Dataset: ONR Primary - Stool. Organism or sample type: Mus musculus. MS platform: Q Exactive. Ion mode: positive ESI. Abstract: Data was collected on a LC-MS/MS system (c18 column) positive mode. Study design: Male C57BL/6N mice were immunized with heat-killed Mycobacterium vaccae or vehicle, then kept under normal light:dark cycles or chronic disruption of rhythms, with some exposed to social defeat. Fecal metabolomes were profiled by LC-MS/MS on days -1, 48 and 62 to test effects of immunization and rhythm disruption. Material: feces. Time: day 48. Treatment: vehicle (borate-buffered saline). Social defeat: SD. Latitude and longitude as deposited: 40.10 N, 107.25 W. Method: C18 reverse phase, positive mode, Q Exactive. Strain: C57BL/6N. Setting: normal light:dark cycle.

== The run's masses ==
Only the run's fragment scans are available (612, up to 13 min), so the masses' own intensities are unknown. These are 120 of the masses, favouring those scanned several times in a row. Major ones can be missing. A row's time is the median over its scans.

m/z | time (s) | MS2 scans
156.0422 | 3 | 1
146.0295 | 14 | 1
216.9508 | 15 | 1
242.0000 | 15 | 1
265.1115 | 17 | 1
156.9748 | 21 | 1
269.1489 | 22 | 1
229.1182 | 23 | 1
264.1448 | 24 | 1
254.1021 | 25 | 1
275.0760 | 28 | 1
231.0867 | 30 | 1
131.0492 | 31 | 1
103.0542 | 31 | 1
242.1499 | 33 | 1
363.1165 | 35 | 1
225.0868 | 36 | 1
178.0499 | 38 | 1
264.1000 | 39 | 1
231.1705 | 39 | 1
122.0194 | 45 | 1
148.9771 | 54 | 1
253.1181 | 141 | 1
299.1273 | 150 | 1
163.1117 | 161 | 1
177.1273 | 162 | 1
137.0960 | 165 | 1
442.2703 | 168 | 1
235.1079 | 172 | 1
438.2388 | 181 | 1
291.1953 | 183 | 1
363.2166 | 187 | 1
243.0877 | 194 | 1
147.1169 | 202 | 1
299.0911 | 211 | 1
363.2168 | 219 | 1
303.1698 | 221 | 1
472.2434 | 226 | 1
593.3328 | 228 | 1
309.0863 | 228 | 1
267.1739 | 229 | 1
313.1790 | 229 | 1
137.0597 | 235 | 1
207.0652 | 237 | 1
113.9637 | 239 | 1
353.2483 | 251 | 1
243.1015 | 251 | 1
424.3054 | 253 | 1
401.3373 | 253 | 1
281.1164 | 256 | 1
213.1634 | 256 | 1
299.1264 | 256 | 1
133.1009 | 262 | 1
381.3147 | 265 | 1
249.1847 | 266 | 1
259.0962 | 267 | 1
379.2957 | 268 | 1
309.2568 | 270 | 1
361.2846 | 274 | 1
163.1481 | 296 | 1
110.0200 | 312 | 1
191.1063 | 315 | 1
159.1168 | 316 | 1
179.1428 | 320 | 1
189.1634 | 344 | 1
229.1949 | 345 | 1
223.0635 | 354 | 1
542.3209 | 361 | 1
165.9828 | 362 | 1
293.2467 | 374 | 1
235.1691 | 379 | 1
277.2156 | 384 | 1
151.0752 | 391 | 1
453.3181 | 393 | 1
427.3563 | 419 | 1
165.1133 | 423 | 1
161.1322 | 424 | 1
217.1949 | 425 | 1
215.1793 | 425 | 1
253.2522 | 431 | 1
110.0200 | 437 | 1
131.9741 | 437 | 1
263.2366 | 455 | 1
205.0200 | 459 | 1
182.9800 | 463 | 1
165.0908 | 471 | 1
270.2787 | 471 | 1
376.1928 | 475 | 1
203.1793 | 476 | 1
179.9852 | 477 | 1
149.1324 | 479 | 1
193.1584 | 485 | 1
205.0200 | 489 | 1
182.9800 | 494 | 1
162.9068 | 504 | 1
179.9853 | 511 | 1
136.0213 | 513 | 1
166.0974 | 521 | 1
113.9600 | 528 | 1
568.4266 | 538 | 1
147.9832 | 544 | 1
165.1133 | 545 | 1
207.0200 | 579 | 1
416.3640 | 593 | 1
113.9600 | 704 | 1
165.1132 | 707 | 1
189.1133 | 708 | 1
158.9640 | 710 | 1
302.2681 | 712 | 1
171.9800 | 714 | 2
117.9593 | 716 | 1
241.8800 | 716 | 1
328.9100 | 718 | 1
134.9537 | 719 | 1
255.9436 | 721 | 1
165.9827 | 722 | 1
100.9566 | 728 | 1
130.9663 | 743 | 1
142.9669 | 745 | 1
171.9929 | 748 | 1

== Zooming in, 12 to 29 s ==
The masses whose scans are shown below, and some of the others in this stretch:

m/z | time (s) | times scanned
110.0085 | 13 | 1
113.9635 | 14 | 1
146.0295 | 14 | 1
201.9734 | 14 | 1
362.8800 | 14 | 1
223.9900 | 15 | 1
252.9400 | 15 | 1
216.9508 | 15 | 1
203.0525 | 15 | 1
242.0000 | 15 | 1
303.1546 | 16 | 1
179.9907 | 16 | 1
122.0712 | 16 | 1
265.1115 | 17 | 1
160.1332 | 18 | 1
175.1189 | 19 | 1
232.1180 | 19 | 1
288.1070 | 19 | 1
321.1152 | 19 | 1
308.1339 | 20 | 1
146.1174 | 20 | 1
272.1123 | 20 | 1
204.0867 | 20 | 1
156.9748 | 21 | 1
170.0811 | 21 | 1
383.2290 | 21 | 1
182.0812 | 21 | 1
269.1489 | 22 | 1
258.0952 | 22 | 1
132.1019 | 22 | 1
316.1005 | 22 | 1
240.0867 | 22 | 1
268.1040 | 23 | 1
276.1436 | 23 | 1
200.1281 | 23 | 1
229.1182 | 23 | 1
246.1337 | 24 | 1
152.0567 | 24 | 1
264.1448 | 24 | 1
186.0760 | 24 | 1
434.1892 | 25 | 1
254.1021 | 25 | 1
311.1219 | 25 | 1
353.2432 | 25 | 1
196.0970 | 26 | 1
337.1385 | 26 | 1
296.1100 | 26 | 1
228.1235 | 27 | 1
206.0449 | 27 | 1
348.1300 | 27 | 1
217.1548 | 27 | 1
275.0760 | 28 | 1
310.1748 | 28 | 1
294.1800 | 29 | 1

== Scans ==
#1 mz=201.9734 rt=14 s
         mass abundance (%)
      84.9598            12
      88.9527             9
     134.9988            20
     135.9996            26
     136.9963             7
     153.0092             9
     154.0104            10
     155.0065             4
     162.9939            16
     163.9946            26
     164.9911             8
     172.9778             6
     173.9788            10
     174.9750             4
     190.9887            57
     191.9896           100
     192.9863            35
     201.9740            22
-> Reads as calcium adduct ion (CaC9H5NCl+). Confidence 0.64.

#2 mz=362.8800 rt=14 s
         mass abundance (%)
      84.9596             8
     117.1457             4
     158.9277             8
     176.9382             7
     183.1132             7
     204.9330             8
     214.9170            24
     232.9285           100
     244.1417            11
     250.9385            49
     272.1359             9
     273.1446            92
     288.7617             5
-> Reads as inorganic or metal-containing ion. Confidence 0.80.

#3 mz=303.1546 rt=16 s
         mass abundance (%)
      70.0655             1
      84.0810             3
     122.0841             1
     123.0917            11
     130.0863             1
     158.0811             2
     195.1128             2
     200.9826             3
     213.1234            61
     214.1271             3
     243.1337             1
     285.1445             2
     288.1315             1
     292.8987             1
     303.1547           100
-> Ion C13H23N2O6+, likely [M+H]+ of C13H22N2O6; structure open. Confidence 0.73.
Candidates for C13H22N2O6 [M+H]+, with the chance of each: Palythinol, COC1=C(NC(C)CO)CC(O)(CO)CC1=NCC(=O)O 16%; COC1=C(NCCO)CC(O)(CO)CC1=[N+](C)CC(=O)[O-] 6%; other 78%
Peak assignments: 84.0810: C5H10N+; 123.0917: C7H11N2+; 213.1234: C10H17N2O3+; 303.1547: C13H23N2O6+ (precursor)

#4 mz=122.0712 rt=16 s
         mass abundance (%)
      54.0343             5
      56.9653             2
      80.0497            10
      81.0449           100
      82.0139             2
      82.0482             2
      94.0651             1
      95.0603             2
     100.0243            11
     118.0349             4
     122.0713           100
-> Ion formula C6H8N3+; adduct and structure open. Confidence 1.00.
Peak assignments: 54.0343: C3H4N+; 80.0497: C5H6N+; 81.0449: C4H5N2+; 122.0713: C6H8N3+ (precursor)

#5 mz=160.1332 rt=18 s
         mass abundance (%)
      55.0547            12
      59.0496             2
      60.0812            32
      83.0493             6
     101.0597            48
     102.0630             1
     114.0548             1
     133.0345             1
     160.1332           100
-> Ion formula C8H18NO2+; adduct and structure open. Confidence 1.00.
Peak assignments: 55.0547: C4H7+; 59.0496: C3H7O+; 60.0812: C3H10N+; 83.0493: C5H7O+; 101.0597: C5H9O2+; 160.1332: C8H18NO2+ (precursor)

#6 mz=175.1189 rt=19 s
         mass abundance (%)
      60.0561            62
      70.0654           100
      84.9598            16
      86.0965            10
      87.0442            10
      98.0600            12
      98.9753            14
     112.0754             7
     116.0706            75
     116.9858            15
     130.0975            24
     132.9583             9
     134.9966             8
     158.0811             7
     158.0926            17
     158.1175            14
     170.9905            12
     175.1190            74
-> Level 3: C6H14N4O2 | [M+H]+ | Arginine or isomer | N=C(N)NCCCC(N)C(=O)O.
Peak assignments: 70.0654: C4H8N+; 98.0600: C5H8NO+; 116.0706: C5H10NO2+; 130.0975: C5H12N3O+; 158.0926: C6H12N3O2+; 175.1190: C6H15N4O2+ (precursor)

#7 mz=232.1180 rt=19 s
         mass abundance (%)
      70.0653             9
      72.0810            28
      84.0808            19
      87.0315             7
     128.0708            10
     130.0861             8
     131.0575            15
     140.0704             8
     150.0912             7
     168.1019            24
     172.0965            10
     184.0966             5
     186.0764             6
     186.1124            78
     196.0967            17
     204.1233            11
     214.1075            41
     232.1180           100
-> Ion formula C10H18NO5+; adduct and structure open. Confidence 0.99.
Candidates, with the chance of each: CC(C)C(NCC(=O)C(O)C(O)CO)C(=O)O as [M+H-H2O]+ 8%; CC(C)C(C(=O)O)N1CC(O)CC1C(=O)O as [M+H]+ 5%; other 87%
Peak assignments: 70.0653: C4H8N+; 72.0810: C4H10N+; 84.0808: C5H10N+; 128.0708: C6H10NO2+; 130.0861: C6H12NO2+; 140.0704: C7H10NO2+; 150.0912: C9H12NO+; 168.1019: C9H14NO2+; 172.0965: C8H14NO3+; 184.0966: C9H14NO3+; 186.0764: C8H12NO4+; 186.1124: C9H16NO3+; 196.0967: C10H14NO3+; 204.1233: C9H18NO4+; 214.1075: C10H16NO4+; 232.1180: C10H18NO5+ (precursor)

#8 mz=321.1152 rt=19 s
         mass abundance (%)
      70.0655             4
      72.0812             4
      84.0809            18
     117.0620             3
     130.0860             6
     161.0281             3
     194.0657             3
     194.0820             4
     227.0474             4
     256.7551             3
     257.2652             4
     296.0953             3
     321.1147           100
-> Small ions: 84.0809 C5H10N+, 72.0812 C4H10N+, 70.0655 C4H8N+. Possible markers: 84.0809 (lysine or pipecolate immonium), 70.0655 (proline immonium).

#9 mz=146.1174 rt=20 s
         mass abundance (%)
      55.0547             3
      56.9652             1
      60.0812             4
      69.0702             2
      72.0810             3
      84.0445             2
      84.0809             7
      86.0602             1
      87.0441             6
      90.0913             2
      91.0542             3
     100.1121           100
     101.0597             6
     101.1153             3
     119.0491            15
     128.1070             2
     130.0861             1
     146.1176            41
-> Ion formula C7H16NO2+; adduct and structure open. Confidence 1.00. Class: Carboxylic acids and derivatives.
Peak assignments: 60.0812: C3H10N+; 84.0809: C5H10N+; 87.0441: C4H7O2+; 100.1121: C6H14N+; 101.0597: C5H9O2+; 146.1176: C7H16NO2+ (precursor)

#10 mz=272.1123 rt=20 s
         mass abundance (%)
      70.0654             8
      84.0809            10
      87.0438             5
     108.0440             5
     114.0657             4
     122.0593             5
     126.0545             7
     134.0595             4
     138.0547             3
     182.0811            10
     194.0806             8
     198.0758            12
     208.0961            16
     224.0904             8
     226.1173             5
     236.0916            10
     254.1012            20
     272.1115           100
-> Best ion formula, uncertain: C12H18NO6+. Confidence 0.79.
Peak assignments: 70.0654: C4H8N+; 84.0809: C5H10N+; 87.0438: C4H7O2+; 108.0440: C6H6NO+; 122.0593: C7H8NO+; 126.0545: C6H8NO2+; 134.0595: C8H8NO+; 138.0547: C7H8NO2+; 182.0811: C9H12NO3+; 194.0806: C10H12NO3+; 198.0758: C9H12NO4+; 208.0961: C11H14NO3+; 236.0916: C12H14NO4+; 254.1012: C12H16NO5+; 272.1115: C12H18NO6+ (precursor)

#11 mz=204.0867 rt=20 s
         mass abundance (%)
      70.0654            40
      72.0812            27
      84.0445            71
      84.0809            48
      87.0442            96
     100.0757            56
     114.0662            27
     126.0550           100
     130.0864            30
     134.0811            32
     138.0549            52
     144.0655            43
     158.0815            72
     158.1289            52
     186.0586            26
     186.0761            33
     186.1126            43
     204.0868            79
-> Ion formula C8H14NO5+; adduct and structure open. Confidence 1.00.
Peak assignments: 70.0654: C4H8N+; 72.0812: C4H10N+; 84.0445: C4H6NO+; 84.0809: C5H10N+; 87.0442: C4H7O2+; 100.0757: C5H10NO+; 126.0550: C6H8NO2+; 130.0864: C6H12NO2+; 134.0811: C5H12NO3+; 138.0549: C7H8NO2+; 144.0655: C6H10NO3+; 158.0815: C7H12NO3+; 186.0761: C8H12NO4+; 204.0868: C8H14NO5+ (precursor)

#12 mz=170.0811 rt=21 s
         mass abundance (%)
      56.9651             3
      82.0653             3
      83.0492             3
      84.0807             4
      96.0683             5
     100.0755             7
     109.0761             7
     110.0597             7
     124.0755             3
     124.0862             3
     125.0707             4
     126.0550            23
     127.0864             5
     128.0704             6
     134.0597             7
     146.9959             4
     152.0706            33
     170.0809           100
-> Ion formula C8H12NO3+; adduct and structure open. Confidence 0.99.
Peak assignments: 82.0653: C5H8N+; 83.0492: C5H7O+; 84.0807: C5H10N+; 100.0755: C5H10NO+; 110.0597: C6H8NO+; 124.0755: C7H10NO+; 126.0550: C6H8NO2+; 128.0704: C6H10NO2+; 134.0597: C8H8NO+; 152.0706: C8H10NO2+; 170.0809: C8H12NO3+ (precursor)

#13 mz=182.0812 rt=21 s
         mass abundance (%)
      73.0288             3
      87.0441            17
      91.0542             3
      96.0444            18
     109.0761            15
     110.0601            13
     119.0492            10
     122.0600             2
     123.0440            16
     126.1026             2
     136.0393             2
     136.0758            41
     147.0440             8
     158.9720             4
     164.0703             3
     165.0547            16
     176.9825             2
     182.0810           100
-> [M+H]+ of C9H11NO3. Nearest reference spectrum Tyrosine, NC(Cc1ccc(O)cc1)C(=O)O; the fit is partial, so an isomer is as likely.
Peak assignments: 91.0542: C7H7+; 119.0492: C8H7O+; 123.0440: C7H7O2+; 136.0758: C8H10NO+; 147.0440: C9H7O2+; 165.0547: C9H9O3+; 182.0810: C9H12NO3+ (precursor)

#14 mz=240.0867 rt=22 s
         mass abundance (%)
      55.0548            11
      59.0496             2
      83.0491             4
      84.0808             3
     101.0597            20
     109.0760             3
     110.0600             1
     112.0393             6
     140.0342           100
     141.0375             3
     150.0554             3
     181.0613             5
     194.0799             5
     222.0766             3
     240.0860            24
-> Ion formula C11H14NO5+; adduct and structure open. Confidence 1.00. Class: Pyridines and derivatives.
Peak assignments: 55.0548: C4H7+; 83.0491: C5H7O+; 101.0597: C5H9O2+; 112.0393: C5H6NO2+; 140.0342: C6H6NO3+; 240.0860: C11H14NO5+ (precursor)

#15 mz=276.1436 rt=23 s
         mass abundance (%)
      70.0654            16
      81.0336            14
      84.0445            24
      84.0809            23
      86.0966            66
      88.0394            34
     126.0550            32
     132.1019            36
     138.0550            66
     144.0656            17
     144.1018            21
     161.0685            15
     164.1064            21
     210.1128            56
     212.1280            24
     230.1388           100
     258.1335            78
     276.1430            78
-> Ion formula C12H22NO6+; adduct and structure open. Confidence 1.00.
Candidates for C12H23NO7 [M+H-H2O]+, with the chance of each: CC(C)CC(NC(C=O)C(O)C(O)C(O)CO)C(=O)O 25%; CC(C)CC(NCC(=O)C(O)C(O)C(O)CO)C(=O)O 6%; other 69%
Peak assignments: 70.0654: C4H8N+; 81.0336: C5H5O+; 84.0445: C4H6NO+; 84.0809: C5H10N+; 86.0966: C5H12N+; 88.0394: C3H6NO2+; 126.0550: C6H8NO2+; 132.1019: C6H14NO2+; 138.0550: C7H8NO2+; 144.0656: C6H10NO3+; 144.1018: C7H14NO2+; 164.1064: C10H14NO+; 210.1128: C11H16NO3+; 212.1280: C11H18NO3+; 230.1388: C11H20NO4+; 258.1335: C12H20NO5+; 276.1430: C12H22NO6+ (precursor)

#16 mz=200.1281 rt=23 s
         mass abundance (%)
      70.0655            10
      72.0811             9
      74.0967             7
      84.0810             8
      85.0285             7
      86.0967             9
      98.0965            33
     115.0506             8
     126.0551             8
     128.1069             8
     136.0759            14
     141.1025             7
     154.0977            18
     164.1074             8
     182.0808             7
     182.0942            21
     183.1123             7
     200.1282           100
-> Ion formula C10H18NO3+; adduct and structure open. Confidence 0.99.
Peak assignments: 70.0655: C4H8N+; 72.0811: C4H10N+; 74.0967: C4H12N+; 84.0810: C5H10N+; 85.0285: C4H5O2+; 86.0967: C5H12N+; 98.0965: C6H12N+; 126.0551: C6H8NO2+; 128.1069: C7H14NO+; 136.0759: C8H10NO+; 164.1074: C10H14NO+; 182.0942: C10H14O3+•; 200.1282: C10H18NO3+ (precursor)

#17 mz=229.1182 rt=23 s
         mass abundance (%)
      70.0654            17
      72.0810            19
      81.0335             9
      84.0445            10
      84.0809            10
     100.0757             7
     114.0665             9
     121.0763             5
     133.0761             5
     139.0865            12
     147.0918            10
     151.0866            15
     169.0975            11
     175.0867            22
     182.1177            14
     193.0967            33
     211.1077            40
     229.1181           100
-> Ion formula C10H17N2O4+; adduct and structure open. Confidence 0.97.
Peak assignments: 70.0654: C4H8N+; 72.0810: C4H10N+; 81.0335: C5H5O+; 84.0445: C4H6NO+; 84.0809: C5H10N+; 100.0757: C5H10NO+; 121.0763: C7H9N2+; 133.0761: C8H9N2+; 139.0865: C7H11N2O+; 147.0918: C9H11N2+; 151.0866: C8H11N2O+; 169.0975: C8H13N2O2+; 175.0867: C10H11N2O+; 193.0967: C10H13N2O2+; 211.1077: C10H15N2O3+; 229.1181: C10H17N2O4+ (precursor)

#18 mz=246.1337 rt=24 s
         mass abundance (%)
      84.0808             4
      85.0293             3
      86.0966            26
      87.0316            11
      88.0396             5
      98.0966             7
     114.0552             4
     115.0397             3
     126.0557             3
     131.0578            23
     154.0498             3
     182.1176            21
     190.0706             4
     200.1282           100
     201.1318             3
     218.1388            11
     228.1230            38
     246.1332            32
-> Ion formula C11H20NO5+; adduct and structure open. Confidence 1.00.
Peak assignments: 84.0808: C5H10N+; 86.0966: C5H12N+; 88.0396: C3H6NO2+; 98.0966: C6H12N+; 114.0552: C5H8NO2+; 182.1176: C10H16NO2+; 200.1282: C10H18NO3+; 218.1388: C10H20NO4+; 228.1230: C11H18NO4+; 246.1332: C11H20NO5+ (precursor)

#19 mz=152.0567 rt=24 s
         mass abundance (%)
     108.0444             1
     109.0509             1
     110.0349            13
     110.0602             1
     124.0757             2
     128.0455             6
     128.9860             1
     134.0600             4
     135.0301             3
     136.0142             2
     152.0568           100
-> Ion formula C5H6N5O+; adduct and structure open. Confidence 1.00.
Peak assignments: 109.0509: C4H5N4+; 110.0349: C4H4N3O+; 135.0301: C5H3N4O+; 152.0568: C5H6N5O+ (precursor)

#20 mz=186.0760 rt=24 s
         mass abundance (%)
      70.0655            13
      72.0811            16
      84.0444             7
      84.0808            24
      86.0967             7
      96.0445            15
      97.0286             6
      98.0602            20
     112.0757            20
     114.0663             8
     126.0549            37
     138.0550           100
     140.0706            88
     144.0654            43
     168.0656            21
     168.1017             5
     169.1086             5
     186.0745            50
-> Ion formula C8H12NO4+; adduct and structure open. Confidence 1.00.
Peak assignments: 70.0655: C4H8N+; 72.0811: C4H10N+; 84.0444: C4H6NO+; 84.0808: C5H10N+; 86.0967: C5H12N+; 96.0445: C5H6NO+; 97.0286: C5H5O2+; 98.0602: C5H8NO+; 112.0757: C6H10NO+; 126.0549: C6H8NO2+; 138.0550: C7H8NO2+; 140.0706: C7H10NO2+; 144.0654: C6H10NO3+; 168.0656: C8H10NO3+; 186.0745: C8H12NO4+ (precursor)

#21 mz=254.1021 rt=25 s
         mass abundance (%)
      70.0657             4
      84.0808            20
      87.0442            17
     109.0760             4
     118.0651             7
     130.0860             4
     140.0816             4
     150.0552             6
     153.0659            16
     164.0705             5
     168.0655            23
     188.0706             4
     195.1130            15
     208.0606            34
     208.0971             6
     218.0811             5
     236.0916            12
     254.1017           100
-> Ion formula C12H16NO5+; adduct and structure open. Confidence 0.99.
Peak assignments: 70.0657: C4H8N+; 84.0808: C5H10N+; 87.0442: C4H7O2+; 118.0651: C8H8N+; 130.0860: C6H12NO2+; 150.0552: C8H8NO2+; 164.0705: C9H10NO2+; 168.0655: C8H10NO3+; 188.0706: C11H10NO2+; 208.0606: C10H10NO4+; 208.0971: C11H14NO3+; 218.0811: C12H12NO3+; 236.0916: C12H14NO4+; 254.1017: C12H16NO5+ (precursor)

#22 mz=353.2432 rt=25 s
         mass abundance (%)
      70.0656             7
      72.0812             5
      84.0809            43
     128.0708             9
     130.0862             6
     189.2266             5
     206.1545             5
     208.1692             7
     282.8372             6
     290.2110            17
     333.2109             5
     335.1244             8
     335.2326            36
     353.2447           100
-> Ion formula C19H33N2O4+; adduct and structure open. Confidence 0.99. Class: Carboxylic acids and derivatives.
Candidates for C19H32N2O4 [M+H]+, with the chance of each: CC(C)CC(=NCCCCC(N)C(=O)O)C1=C(O)CC(C)(C)CC1=O 35%; other 65%
Peak assignments: 70.0656: C4H8N+; 72.0812: C4H10N+; 84.0809: C5H10N+; 128.0708: C6H10NO2+; 130.0862: C6H12NO2+; 206.1545: C13H20NO+; 208.1692: C13H22NO+; 290.2110: C18H28NO2+; 335.2326: C19H31N2O3+; 353.2447: C19H33N2O4+ (precursor)

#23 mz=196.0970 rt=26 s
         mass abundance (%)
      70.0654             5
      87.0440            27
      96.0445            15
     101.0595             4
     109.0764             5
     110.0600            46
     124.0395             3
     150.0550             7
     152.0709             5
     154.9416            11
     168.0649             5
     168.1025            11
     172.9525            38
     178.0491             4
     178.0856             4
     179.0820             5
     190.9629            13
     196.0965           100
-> Ion formula C10H14NO3+; adduct and structure open. Confidence 0.99.
Peak assignments: 70.0654: C4H8N+; 87.0440: C4H7O2+; 96.0445: C5H6NO+; 101.0595: C5H9O2+; 110.0600: C6H8NO+; 124.0395: C6H6NO2+; 150.0550: C8H8NO2+; 152.0709: C8H10NO2+; 168.0649: C8H10NO3+; 168.1025: C9H14NO2+; 178.0856: C10H12NO2+; 196.0965: C10H14NO3+ (precursor)

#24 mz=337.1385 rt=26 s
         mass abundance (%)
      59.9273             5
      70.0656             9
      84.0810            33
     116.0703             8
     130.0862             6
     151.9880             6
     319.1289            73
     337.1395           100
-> C16H21N2O6+ fits the precursor's mass; [M+H]+ of C16H20N2O6. Structure not assigned.
Peak assignments: 70.0656: C4H8N+; 84.0810: C5H10N+; 116.0703: C5H10NO2+; 130.0862: C6H12NO2+; 319.1289: C16H19N2O5+; 337.1395: C16H21N2O6+ (precursor)

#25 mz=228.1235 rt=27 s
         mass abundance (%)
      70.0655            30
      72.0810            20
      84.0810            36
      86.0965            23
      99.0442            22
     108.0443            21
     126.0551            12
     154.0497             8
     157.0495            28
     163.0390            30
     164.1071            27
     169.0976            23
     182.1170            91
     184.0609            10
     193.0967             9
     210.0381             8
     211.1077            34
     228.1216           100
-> Best ion formula, uncertain: C11H18NO4+. Confidence 0.56. Class: Carboxylic acids and derivatives.
Peak assignments: 70.0655: C4H8N+; 72.0810: C4H10N+; 84.0810: C5H10N+; 86.0965: C5H12N+; 99.0442: C5H7O2+; 108.0443: C6H6NO+; 126.0551: C6H8NO2+; 154.0497: C7H8NO3+; 157.0495: C7H9O4+; 164.1071: C10H14NO+; 182.1170: C10H16NO2+; 184.0609: C8H10NO4+; 228.1216: C11H18NO4+ (precursor)

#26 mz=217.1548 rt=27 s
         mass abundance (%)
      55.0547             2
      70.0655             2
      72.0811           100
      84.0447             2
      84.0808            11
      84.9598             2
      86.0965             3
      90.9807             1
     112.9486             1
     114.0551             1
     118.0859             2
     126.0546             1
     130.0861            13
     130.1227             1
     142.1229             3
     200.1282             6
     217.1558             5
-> Ion C10H21N2O3+, likely [M+H]+ of C10H20N2O3; structure open. Confidence 0.84.
Candidates for C10H20N2O3 [M+H]+, with the chance of each: Valylvaline, CC(C)C(N)C(=O)NC(C(=O)O)C(C)C 24%; other 76%
Peak assignments: 72.0811: C4H10N+; 84.0808: C5H10N+; 130.0861: C6H12NO2+; 200.1282: C10H18NO3+; 217.1558: C10H21N2O3+ (precursor)

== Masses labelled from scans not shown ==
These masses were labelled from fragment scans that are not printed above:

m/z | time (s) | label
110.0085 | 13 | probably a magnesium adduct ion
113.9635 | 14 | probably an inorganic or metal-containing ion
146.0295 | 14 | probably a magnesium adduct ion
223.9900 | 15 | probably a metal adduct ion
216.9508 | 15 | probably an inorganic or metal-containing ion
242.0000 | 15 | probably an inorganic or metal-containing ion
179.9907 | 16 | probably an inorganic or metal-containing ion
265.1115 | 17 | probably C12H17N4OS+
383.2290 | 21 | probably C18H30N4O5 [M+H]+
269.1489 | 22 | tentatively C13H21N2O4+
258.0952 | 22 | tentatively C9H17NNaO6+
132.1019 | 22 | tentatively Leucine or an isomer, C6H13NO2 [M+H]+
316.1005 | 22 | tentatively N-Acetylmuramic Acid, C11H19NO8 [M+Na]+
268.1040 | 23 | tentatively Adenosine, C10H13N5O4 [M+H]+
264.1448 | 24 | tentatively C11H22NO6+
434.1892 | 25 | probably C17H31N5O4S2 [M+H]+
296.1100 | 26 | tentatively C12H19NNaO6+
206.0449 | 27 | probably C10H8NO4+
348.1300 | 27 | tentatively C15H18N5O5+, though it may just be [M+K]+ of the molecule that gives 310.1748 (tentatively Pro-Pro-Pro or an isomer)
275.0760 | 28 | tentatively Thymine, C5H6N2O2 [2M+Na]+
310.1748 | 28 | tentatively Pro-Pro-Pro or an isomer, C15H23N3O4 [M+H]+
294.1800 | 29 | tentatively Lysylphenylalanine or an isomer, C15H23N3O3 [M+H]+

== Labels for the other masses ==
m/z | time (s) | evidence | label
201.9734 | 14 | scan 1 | probably a calcium adduct ion
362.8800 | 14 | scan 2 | probably an inorganic or metal-containing ion
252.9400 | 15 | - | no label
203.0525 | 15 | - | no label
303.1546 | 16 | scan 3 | probably C13H22N2O6 [M+H]+
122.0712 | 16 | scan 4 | C6H8N3+
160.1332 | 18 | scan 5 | C8H18NO2+
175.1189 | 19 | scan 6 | tentatively Arginine or an isomer, C6H14N4O2 [M+H]+
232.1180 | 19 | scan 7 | C10H18NO5+
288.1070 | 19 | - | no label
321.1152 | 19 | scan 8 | no label
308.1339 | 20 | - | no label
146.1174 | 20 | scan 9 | C7H16NO2+
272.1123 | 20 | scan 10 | tentatively C12H18NO6+
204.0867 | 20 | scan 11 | C8H14NO5+
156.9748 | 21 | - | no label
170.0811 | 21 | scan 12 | C8H12NO3+
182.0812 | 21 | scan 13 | tentatively Tyrosine or an isomer, C9H11NO3 [M+H]+
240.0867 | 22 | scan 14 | C11H14NO5+
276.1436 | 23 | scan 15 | C12H22NO6+
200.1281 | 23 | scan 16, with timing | probably [M+H-NH3]+ of the molecule that gives 217.1548 (C10H20N2O3)
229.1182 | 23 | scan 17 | C10H17N2O4+
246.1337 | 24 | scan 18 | C11H20NO5+
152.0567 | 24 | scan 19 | C5H6N5O+
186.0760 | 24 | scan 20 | C8H12NO4+
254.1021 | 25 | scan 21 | C12H16NO5+
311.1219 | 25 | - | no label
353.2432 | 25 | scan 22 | C19H33N2O4+
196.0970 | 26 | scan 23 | C10H14NO3+
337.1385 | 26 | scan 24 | probably C16H20N2O6 [M+H]+
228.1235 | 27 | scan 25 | tentatively C11H18NO4+
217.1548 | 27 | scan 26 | probably C10H20N2O3 [M+H]+

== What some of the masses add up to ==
- At 27 s, 2 masses probably come from one molecule, C10H20N2O3: 217.1548 [M+H]+ and 200.1281 [M+H-NH3]+.